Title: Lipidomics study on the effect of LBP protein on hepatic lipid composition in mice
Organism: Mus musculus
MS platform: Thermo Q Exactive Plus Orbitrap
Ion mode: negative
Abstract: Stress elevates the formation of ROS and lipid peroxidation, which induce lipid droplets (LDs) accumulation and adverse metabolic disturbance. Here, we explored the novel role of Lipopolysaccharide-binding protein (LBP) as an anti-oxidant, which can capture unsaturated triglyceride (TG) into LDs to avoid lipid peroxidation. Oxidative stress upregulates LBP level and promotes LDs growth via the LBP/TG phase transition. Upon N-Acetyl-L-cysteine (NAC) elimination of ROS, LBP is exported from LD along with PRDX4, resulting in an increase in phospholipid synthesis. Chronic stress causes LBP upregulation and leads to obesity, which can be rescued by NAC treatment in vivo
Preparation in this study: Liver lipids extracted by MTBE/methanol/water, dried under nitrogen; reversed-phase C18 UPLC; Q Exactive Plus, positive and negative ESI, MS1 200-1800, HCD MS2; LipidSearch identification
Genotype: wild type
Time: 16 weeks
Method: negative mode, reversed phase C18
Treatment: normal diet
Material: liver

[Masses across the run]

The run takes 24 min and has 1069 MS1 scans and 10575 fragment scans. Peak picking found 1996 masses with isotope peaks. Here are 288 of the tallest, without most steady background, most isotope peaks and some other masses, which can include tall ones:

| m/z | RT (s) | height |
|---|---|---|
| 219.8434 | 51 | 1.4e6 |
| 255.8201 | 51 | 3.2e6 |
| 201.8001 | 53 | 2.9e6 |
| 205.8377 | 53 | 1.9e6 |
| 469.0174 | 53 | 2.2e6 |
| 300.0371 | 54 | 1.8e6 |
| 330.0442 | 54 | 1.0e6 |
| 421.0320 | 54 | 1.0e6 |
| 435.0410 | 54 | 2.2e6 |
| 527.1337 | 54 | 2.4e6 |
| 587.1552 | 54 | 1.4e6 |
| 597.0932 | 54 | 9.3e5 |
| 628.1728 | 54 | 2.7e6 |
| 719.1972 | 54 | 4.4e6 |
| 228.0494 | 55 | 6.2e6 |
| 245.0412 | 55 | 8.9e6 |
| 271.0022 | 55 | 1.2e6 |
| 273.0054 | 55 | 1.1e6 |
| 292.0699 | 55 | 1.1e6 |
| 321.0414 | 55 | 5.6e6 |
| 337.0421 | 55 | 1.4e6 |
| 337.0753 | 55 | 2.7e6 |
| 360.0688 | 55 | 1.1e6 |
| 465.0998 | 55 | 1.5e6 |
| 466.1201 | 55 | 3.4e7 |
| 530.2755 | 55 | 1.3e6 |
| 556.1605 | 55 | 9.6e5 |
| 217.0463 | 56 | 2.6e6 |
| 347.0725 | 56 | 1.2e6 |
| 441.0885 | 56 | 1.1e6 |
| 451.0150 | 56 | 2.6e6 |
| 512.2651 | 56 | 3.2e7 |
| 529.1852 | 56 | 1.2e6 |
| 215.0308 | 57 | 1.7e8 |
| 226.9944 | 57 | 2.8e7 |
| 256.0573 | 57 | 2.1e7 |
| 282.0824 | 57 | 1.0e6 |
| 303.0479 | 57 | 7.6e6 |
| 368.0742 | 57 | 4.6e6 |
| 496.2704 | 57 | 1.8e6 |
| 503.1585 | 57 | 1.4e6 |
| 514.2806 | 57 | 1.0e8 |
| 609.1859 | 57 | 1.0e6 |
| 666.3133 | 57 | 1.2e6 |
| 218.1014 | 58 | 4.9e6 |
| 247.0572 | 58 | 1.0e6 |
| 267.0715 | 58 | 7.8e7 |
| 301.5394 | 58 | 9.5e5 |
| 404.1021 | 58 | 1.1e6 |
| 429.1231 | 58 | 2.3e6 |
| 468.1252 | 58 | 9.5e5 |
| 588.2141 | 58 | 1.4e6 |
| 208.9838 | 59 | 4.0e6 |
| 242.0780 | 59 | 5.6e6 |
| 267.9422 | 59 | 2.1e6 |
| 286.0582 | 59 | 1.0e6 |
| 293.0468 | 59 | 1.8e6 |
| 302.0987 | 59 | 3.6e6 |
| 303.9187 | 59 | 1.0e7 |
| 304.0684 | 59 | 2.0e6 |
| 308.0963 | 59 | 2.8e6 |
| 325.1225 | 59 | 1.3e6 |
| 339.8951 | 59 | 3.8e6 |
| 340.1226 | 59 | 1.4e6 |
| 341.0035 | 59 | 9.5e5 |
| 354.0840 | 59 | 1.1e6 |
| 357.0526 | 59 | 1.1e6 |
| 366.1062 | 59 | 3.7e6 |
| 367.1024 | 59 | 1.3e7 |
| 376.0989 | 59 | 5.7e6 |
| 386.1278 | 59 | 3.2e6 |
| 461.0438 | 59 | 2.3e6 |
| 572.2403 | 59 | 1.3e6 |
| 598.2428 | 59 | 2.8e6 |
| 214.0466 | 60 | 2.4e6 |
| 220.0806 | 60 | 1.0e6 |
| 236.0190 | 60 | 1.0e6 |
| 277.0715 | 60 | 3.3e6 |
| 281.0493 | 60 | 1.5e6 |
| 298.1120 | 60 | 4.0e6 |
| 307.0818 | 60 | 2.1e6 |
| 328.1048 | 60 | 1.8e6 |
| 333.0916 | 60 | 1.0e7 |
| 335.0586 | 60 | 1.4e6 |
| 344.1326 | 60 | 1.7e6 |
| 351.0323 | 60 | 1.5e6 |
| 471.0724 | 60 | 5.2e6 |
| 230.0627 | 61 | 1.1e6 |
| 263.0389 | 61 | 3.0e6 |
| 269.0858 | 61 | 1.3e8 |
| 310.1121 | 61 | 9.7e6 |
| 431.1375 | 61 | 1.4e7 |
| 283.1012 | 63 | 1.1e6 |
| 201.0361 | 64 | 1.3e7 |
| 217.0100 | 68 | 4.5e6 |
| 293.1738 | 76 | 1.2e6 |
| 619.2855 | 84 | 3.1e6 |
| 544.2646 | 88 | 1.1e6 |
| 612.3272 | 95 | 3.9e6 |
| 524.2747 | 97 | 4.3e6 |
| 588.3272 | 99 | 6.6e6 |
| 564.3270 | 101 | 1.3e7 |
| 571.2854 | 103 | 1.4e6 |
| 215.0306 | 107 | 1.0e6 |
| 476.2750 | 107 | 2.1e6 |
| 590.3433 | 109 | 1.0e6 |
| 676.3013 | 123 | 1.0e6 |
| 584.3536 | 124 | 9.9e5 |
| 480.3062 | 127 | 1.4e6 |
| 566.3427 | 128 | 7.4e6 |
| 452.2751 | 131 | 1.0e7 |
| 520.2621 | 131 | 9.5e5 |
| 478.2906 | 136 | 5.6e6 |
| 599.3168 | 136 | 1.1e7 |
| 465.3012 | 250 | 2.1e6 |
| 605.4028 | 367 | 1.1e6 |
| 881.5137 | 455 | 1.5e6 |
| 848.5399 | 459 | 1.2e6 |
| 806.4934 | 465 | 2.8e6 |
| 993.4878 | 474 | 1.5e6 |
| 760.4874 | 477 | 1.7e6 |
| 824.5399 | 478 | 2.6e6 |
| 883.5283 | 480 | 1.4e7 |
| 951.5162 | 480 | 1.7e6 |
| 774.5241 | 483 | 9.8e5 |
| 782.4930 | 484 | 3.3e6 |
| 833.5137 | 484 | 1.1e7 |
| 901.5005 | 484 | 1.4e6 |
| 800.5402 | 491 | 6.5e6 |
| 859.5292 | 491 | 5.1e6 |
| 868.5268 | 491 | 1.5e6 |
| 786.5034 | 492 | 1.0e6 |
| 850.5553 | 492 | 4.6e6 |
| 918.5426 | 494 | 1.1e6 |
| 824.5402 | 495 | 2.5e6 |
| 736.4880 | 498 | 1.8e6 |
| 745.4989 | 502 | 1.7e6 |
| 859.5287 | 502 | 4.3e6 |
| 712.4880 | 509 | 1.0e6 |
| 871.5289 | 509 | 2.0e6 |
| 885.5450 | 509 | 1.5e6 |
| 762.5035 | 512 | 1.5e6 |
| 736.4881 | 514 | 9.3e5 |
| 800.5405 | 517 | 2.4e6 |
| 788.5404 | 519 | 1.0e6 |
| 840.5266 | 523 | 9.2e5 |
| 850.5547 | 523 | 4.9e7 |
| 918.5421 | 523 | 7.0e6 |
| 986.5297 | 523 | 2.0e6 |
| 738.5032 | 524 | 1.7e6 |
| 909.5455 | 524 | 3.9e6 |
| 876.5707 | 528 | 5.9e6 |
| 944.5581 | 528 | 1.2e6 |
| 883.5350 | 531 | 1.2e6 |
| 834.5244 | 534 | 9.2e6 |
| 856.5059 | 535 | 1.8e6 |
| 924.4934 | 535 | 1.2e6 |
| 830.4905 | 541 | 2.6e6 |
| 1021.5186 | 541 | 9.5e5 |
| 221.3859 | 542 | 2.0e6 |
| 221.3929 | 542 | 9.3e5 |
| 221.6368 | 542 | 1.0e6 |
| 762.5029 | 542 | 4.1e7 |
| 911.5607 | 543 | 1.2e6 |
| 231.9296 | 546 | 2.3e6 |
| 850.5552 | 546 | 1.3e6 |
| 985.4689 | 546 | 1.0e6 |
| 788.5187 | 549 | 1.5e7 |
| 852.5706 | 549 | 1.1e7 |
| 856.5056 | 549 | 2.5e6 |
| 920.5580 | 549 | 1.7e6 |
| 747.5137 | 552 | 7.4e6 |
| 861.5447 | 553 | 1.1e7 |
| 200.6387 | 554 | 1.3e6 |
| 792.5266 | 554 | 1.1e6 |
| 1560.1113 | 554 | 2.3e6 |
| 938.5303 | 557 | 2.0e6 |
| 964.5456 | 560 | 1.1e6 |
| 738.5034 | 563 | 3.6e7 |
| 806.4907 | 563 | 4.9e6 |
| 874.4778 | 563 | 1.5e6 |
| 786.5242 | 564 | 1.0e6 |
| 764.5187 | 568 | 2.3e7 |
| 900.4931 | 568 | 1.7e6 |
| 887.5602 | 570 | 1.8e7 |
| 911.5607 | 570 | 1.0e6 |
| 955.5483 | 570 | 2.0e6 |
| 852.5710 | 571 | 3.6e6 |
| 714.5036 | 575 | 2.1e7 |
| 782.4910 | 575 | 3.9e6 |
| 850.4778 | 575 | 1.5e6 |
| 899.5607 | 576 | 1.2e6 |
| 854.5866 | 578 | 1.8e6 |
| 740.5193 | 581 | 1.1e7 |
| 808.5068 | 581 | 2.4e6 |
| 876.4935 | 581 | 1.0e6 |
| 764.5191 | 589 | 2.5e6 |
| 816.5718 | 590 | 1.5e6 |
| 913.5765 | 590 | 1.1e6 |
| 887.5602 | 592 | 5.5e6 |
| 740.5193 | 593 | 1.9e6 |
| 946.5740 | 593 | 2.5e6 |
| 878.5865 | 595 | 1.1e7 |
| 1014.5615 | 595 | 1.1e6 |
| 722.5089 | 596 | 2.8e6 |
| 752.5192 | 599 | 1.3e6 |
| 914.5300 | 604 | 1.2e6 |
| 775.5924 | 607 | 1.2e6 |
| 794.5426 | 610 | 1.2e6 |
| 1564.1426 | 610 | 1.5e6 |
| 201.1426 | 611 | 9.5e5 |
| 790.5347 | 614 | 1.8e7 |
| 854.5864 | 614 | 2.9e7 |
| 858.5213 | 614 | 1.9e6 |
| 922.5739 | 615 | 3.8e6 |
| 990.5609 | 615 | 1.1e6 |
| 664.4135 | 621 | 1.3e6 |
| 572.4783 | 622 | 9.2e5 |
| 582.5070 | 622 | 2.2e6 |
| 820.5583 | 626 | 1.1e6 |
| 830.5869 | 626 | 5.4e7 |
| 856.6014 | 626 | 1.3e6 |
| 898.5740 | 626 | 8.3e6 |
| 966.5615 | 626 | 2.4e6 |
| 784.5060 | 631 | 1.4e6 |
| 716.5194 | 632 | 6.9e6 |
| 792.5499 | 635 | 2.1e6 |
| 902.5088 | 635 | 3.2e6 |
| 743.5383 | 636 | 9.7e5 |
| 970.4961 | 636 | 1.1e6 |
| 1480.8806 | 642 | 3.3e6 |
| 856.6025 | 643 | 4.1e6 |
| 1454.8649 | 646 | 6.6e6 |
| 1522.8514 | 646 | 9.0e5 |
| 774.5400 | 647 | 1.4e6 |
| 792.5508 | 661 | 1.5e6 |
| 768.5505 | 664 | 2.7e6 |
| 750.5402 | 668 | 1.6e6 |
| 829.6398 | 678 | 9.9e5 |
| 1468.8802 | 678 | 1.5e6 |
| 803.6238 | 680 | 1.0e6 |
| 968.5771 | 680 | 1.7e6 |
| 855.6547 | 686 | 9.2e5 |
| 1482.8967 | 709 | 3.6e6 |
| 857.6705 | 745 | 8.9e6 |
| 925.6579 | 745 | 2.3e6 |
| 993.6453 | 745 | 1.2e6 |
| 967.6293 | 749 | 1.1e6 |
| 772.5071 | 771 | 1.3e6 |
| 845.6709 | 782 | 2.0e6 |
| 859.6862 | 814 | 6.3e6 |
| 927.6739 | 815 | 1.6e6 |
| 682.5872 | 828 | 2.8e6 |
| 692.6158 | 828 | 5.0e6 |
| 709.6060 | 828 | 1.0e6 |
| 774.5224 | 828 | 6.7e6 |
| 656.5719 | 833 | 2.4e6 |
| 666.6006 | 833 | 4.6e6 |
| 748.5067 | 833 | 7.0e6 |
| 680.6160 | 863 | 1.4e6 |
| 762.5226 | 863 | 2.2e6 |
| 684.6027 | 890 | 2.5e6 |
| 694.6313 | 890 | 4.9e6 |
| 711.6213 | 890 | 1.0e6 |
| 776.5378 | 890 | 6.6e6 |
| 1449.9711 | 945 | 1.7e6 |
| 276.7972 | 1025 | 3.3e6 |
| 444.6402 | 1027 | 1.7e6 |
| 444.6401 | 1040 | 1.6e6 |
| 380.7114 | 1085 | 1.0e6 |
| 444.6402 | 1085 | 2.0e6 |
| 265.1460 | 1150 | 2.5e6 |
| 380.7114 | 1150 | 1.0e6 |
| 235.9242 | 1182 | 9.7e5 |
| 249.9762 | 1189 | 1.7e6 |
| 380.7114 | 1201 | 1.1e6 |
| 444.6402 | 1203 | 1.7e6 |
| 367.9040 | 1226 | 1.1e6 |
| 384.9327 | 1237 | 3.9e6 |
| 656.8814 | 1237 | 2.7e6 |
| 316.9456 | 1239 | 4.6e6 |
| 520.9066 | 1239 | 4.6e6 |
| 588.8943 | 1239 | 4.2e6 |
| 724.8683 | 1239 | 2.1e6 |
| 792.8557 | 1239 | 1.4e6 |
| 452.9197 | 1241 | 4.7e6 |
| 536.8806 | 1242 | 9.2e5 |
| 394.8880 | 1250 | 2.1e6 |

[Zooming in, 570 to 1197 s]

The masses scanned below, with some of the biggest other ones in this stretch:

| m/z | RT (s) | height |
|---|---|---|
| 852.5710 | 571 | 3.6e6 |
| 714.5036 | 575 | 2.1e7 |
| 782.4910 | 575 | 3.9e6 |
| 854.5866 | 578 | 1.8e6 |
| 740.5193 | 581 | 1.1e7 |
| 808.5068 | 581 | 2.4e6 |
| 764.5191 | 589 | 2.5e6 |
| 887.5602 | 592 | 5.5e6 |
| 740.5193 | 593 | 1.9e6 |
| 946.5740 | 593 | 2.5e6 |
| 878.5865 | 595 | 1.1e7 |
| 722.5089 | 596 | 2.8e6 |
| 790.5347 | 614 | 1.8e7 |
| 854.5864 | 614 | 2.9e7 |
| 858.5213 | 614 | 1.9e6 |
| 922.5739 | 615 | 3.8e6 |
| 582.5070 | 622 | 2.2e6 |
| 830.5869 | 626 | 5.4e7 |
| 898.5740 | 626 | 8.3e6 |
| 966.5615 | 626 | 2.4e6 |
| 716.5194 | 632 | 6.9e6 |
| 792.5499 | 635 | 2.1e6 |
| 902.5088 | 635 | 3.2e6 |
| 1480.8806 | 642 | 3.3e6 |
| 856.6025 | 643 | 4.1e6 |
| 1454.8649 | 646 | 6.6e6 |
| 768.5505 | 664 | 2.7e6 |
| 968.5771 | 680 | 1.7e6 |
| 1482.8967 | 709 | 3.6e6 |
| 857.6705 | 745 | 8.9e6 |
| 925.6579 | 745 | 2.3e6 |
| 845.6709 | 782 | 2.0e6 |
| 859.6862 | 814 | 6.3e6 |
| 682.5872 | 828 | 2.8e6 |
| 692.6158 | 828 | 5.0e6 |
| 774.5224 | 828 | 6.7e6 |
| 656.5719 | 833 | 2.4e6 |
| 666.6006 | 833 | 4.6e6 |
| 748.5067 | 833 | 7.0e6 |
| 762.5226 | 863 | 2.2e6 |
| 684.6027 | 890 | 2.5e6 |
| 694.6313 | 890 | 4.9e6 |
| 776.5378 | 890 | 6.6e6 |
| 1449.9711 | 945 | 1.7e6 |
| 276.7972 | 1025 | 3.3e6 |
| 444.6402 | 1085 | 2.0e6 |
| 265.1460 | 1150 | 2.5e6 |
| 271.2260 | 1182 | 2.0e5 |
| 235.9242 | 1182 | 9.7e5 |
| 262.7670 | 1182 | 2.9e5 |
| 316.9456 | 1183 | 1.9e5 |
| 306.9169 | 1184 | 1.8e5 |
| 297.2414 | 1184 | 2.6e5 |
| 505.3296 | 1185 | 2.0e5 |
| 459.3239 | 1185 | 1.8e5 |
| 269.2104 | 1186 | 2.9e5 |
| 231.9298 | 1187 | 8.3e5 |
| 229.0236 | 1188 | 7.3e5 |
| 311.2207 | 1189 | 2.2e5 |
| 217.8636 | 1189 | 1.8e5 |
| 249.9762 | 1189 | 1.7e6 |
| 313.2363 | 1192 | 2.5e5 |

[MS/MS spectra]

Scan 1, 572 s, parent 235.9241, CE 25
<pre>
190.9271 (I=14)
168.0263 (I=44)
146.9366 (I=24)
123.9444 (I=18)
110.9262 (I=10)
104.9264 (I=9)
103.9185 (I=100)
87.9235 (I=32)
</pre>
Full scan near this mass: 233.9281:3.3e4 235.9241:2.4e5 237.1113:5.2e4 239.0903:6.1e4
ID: Likely inorganic or metal-containing ion. (p = 0.80)

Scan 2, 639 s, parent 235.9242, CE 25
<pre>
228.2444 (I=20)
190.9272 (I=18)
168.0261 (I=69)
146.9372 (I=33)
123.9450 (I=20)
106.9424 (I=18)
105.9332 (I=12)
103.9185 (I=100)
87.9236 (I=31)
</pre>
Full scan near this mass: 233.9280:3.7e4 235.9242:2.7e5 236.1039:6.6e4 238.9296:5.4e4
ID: Likely inorganic or metal-containing ion. (p = 0.80)

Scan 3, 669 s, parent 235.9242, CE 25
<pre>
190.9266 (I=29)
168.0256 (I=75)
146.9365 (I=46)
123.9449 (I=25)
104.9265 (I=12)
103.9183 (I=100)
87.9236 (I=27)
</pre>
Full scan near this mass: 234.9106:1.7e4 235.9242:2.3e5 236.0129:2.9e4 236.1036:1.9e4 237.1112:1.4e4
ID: Likely inorganic or metal-containing ion. (p = 0.80)

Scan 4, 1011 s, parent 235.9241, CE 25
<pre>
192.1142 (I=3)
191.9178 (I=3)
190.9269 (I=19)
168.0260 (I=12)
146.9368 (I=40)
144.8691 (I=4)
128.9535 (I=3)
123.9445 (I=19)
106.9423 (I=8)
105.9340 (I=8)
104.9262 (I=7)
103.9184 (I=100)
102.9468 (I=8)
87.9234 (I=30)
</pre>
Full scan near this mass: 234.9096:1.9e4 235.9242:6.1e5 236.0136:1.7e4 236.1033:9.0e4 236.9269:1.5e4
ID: Likely inorganic or metal-containing ion. (p = 0.80)

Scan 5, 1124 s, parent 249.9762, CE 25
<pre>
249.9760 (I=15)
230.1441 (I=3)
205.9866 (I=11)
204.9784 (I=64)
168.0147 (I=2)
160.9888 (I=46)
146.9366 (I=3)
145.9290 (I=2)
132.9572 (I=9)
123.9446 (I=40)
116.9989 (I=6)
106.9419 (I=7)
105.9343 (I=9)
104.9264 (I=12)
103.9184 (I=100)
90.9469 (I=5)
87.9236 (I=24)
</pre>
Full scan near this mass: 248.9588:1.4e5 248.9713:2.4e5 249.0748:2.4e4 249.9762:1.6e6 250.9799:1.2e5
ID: Likely inorganic or metal-containing ion. (p = 0.80)

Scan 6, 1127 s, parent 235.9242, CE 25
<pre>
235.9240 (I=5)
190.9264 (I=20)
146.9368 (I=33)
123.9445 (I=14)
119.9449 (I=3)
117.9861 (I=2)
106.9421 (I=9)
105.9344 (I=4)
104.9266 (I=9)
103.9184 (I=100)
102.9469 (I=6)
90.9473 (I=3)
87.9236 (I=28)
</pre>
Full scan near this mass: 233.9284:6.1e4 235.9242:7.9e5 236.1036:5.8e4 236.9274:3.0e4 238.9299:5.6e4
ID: Likely inorganic or metal-containing ion. (p = 0.80)

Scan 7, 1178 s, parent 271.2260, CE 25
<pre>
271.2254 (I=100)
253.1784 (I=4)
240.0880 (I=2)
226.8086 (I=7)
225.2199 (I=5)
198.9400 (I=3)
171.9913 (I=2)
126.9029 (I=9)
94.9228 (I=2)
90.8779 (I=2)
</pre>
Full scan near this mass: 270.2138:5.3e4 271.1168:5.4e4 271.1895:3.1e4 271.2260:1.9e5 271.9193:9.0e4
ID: Composition C16H31O3-; not identified further. This scan alone may not settle the call.

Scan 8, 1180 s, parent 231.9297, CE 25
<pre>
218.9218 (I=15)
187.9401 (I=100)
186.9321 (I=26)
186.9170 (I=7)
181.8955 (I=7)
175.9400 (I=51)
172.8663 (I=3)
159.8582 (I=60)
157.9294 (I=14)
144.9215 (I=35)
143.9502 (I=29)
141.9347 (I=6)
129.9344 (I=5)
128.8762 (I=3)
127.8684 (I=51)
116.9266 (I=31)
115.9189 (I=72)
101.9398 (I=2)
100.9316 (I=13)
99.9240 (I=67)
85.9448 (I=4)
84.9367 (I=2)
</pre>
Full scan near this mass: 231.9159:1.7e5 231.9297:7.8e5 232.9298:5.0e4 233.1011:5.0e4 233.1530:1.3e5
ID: Likely inorganic or metal-containing ion. (p = 0.80)

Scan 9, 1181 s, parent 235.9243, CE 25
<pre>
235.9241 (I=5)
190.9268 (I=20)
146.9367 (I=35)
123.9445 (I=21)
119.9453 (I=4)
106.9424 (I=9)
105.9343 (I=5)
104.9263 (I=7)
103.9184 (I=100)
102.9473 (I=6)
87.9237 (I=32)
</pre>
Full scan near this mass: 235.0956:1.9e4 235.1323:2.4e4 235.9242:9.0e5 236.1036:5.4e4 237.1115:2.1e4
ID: Likely inorganic or metal-containing ion. (p = 0.80)

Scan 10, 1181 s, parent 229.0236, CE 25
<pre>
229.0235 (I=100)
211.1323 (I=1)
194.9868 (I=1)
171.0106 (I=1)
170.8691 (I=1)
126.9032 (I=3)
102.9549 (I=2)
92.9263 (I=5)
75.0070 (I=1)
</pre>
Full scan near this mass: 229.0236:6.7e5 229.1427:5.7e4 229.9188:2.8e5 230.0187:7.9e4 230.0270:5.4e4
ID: Likely inorganic or metal-containing ion. (p = 0.80)

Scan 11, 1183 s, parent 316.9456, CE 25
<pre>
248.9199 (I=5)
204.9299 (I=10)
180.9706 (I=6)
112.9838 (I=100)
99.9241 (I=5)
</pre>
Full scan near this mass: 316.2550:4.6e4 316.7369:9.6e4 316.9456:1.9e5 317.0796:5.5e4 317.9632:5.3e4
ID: Likely inorganic or metal-containing ion. (p = 0.65)

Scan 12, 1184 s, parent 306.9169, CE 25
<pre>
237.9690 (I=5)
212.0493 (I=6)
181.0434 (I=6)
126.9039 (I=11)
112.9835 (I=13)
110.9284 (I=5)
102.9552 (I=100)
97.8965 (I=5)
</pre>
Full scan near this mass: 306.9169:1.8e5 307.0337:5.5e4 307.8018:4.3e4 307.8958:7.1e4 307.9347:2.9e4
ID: Likely inorganic or metal-containing ion. (p = 0.80)

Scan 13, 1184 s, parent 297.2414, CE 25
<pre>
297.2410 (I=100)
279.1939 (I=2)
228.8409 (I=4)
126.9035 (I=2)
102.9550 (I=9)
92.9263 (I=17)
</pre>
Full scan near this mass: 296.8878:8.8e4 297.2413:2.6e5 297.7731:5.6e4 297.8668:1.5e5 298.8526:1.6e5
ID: Tentative composition C18H33O3-. This scan alone may not settle the call.

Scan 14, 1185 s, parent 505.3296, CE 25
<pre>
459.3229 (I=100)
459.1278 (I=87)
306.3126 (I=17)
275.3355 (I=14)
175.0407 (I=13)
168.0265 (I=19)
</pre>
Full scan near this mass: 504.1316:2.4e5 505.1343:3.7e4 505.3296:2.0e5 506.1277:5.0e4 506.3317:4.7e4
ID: Tentative composition C33H45O4-. This scan alone may not settle the call.

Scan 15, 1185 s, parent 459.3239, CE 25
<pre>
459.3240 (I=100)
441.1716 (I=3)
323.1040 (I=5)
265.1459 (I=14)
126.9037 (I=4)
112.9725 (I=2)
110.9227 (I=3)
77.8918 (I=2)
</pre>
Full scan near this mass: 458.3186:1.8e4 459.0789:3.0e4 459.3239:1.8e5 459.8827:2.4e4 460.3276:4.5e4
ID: Tentative composition C32H43O2-. This ion alone may not settle the call.

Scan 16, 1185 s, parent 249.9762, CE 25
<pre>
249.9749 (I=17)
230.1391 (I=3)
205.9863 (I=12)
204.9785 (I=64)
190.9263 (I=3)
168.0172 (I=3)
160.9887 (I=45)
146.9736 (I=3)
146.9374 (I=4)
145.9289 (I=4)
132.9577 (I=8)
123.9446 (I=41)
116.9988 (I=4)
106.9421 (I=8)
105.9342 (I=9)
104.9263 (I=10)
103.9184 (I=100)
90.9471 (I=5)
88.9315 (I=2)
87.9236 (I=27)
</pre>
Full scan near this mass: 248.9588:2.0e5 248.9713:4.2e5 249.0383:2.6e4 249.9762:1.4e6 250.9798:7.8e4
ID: Likely inorganic or metal-containing ion. (p = 0.80)

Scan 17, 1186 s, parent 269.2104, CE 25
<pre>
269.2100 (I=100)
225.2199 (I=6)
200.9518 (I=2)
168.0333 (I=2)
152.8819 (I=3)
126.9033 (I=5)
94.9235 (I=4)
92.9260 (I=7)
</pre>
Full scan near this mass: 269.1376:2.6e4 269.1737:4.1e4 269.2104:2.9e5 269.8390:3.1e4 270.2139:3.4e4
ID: Tentative composition C16H29O3-.

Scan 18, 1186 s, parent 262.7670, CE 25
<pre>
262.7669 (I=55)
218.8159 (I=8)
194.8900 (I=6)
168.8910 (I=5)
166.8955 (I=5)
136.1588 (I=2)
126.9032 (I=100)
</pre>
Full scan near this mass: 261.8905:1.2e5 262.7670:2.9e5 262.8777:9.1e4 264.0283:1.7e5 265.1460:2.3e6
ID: Likely inorganic or metal-containing ion. (p = 0.80)

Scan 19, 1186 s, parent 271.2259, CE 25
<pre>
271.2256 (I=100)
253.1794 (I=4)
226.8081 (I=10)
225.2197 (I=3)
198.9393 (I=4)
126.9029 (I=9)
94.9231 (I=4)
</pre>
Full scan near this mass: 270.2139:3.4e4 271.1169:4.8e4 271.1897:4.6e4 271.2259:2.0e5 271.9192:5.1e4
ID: Composition C16H31O3-; not identified further. This scan alone may not settle the call.

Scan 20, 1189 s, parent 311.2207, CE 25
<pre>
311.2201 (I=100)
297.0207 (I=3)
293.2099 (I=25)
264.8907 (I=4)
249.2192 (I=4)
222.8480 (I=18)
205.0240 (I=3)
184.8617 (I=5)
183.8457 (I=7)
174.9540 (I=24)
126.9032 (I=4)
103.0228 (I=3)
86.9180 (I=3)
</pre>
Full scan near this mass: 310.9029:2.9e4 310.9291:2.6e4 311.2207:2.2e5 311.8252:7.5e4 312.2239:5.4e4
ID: Tentatively the lipid FA 18:2;O2 (C18H32O4, [M-H]-).

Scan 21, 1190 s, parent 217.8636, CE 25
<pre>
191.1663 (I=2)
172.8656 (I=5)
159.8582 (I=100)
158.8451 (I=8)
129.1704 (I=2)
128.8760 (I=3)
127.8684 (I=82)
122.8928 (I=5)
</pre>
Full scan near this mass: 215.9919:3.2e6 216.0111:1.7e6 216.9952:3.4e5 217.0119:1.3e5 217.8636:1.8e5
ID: Likely inorganic or metal-containing ion. (p = 0.80)

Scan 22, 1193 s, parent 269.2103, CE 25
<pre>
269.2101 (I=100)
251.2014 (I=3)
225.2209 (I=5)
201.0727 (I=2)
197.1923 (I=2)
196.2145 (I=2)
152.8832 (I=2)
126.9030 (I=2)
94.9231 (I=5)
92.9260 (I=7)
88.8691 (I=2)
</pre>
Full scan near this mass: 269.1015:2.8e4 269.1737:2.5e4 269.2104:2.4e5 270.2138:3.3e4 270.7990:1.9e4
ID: Tentative composition C16H29O3-.

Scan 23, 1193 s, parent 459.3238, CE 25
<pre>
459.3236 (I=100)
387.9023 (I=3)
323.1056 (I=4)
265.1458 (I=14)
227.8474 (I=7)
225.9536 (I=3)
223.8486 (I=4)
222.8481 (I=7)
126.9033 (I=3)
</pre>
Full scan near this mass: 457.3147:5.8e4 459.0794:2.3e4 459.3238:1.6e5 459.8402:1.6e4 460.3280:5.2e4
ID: Tentative composition C32H43O2-. This ion alone may not settle the call.

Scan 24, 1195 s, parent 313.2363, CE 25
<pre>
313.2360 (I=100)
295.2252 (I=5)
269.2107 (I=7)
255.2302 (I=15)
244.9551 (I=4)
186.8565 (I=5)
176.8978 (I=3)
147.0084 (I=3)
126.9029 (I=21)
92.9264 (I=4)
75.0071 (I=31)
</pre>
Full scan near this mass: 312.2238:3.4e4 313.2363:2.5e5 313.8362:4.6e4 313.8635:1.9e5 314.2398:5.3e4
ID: Tentative composition C18H33O4-.

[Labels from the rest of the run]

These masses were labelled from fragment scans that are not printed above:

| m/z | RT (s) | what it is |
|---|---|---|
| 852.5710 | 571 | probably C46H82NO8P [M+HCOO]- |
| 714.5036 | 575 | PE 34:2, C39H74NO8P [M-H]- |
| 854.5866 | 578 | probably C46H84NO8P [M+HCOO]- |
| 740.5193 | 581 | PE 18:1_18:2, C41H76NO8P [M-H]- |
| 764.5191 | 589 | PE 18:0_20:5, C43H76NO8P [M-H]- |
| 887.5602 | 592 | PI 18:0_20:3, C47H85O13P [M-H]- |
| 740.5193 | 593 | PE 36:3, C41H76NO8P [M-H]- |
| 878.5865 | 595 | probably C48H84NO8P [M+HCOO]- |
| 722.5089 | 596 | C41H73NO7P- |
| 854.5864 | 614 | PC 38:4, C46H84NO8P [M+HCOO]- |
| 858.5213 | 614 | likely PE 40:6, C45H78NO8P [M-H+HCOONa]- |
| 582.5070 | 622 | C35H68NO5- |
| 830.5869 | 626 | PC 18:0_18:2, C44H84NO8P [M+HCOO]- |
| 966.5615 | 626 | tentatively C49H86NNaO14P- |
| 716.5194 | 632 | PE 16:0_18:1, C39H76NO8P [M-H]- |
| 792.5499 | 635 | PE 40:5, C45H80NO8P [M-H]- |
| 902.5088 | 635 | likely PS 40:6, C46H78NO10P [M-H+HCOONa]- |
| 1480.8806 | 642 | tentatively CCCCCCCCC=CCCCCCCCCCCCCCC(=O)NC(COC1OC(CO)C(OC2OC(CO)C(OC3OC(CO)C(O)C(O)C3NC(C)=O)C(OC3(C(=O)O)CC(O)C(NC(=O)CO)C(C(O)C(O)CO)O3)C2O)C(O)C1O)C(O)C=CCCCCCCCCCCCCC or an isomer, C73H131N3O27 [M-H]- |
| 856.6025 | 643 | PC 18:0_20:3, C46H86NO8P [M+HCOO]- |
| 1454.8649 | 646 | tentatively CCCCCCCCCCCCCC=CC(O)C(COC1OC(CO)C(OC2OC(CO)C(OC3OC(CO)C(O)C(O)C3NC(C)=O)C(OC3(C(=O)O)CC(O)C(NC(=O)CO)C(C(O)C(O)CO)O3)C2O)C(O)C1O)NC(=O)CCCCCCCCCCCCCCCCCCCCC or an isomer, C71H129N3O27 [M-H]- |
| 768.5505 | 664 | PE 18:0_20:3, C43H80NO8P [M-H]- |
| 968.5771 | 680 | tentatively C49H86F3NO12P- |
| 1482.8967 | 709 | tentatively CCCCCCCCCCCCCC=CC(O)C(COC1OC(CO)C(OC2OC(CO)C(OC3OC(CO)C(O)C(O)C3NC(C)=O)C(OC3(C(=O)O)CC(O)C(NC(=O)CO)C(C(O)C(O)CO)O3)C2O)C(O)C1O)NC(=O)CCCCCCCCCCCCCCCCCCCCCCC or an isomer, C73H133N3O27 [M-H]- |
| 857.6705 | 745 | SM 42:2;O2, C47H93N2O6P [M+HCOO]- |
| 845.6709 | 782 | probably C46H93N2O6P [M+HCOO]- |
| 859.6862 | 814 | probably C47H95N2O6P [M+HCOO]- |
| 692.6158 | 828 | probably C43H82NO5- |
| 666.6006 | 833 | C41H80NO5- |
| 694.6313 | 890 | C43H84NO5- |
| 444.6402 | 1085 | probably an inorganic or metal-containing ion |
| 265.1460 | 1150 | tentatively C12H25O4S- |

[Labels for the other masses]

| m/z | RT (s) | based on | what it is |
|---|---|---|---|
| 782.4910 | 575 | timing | probably [M-H+HCOONa]- of the molecule that gives 714.5036 (PE 34:2) |
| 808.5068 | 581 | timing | probably [M-H+HCOONa]- of the molecule that gives 740.5193 (PE 18:1_18:2) |
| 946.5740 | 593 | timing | probably [M+HCOO+HCOONa]- of the molecule that gives 878.5865 (C48H84NO8P) |
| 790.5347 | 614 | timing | probably [M-H]- of the molecule that gives 858.5213 (likely PE 40:6) |
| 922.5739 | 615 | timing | probably [M+HCOO+HCOONa]- of the molecule that gives 854.5864 (PC 38:4) |
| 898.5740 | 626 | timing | probably [M+HCOO+HCOONa]- of the molecule that gives 830.5869 (PC 18:0_18:2) |
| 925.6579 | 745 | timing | probably [M+HCOO+HCOONa]- of the molecule that gives 857.6705 (SM 42:2;O2) |
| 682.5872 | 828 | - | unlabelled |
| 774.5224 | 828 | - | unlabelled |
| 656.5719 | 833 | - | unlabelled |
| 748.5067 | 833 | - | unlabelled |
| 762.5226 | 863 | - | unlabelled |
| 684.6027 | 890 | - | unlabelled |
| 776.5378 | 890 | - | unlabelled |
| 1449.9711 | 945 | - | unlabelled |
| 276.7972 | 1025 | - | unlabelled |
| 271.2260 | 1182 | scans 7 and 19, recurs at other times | probably C16H31O3- (perhaps background, or a peak's tail) |
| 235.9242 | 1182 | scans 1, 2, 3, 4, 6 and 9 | probably an inorganic or metal-containing ion |
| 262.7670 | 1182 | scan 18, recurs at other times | probably an inorganic or metal-containing ion (perhaps background, or a peak's tail) |
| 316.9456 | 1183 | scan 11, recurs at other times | probably an inorganic or metal-containing ion (perhaps background, or a peak's tail) |
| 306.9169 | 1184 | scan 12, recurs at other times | probably an inorganic or metal-containing ion (perhaps background, or a peak's tail) |
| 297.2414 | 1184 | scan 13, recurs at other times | tentatively C18H33O3- (perhaps background, or a peak's tail) |
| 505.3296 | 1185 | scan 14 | tentatively C33H45O4- |
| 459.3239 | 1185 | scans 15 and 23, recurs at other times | tentatively C32H43O2- (perhaps background, or a peak's tail) |
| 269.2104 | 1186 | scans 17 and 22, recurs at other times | tentatively C16H29O3- (perhaps background, or a peak's tail) |
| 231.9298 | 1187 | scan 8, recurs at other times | probably an inorganic or metal-containing ion (perhaps background, or a peak's tail) |
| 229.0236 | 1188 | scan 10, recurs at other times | probably an inorganic or metal-containing ion (perhaps background, or a peak's tail) |
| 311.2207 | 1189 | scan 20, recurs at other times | tentatively FA 18:2;O2, C18H32O4 [M-H]- (perhaps background, or a peak's tail) |
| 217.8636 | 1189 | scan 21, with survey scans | probably an isotope peak of 215.8666 |
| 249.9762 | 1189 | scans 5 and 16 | probably an inorganic or metal-containing ion |
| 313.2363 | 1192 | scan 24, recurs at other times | tentatively C18H33O4- (perhaps background, or a peak's tail) |

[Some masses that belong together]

- At 575 s, 2 masses probably come from one molecule, PE 34:2 (C39H74NO8P): 714.5036 [M-H]- and 782.4910 [M-H+HCOONa]-.
- At 581 s, 2 masses probably come from one molecule, PE 18:1_18:2 (C41H76NO8P): 740.5193 [M-H]- and 808.5068 [M-H+HCOONa]-.
- At 595 s, 2 masses probably come from one molecule, C48H84NO8P: 878.5865 [M+HCOO]- and 946.5740 [M+HCOO+HCOONa]-.
- At 614 s, 2 masses probably come from one molecule, PC 38:4 (C46H84NO8P): 854.5864 [M+HCOO]- and 922.5739 [M+HCOO+HCOONa]-.
- At 614 s, 2 masses probably come from one molecule, likely PE 40:6 (C45H78NO8P): 858.5213 [M-H+HCOONa]- and 790.5347 [M-H]-.
- At 626 s, 2 masses probably come from one molecule, PC 18:0_18:2 (C44H84NO8P): 830.5869 [M+HCOO]- and 898.5740 [M+HCOO+HCOONa]-.
- At 745 s, 2 masses probably come from one molecule, SM 42:2;O2 (C47H93N2O6P): 857.6705 [M+HCOO]- and 925.6579 [M+HCOO+HCOONa]-.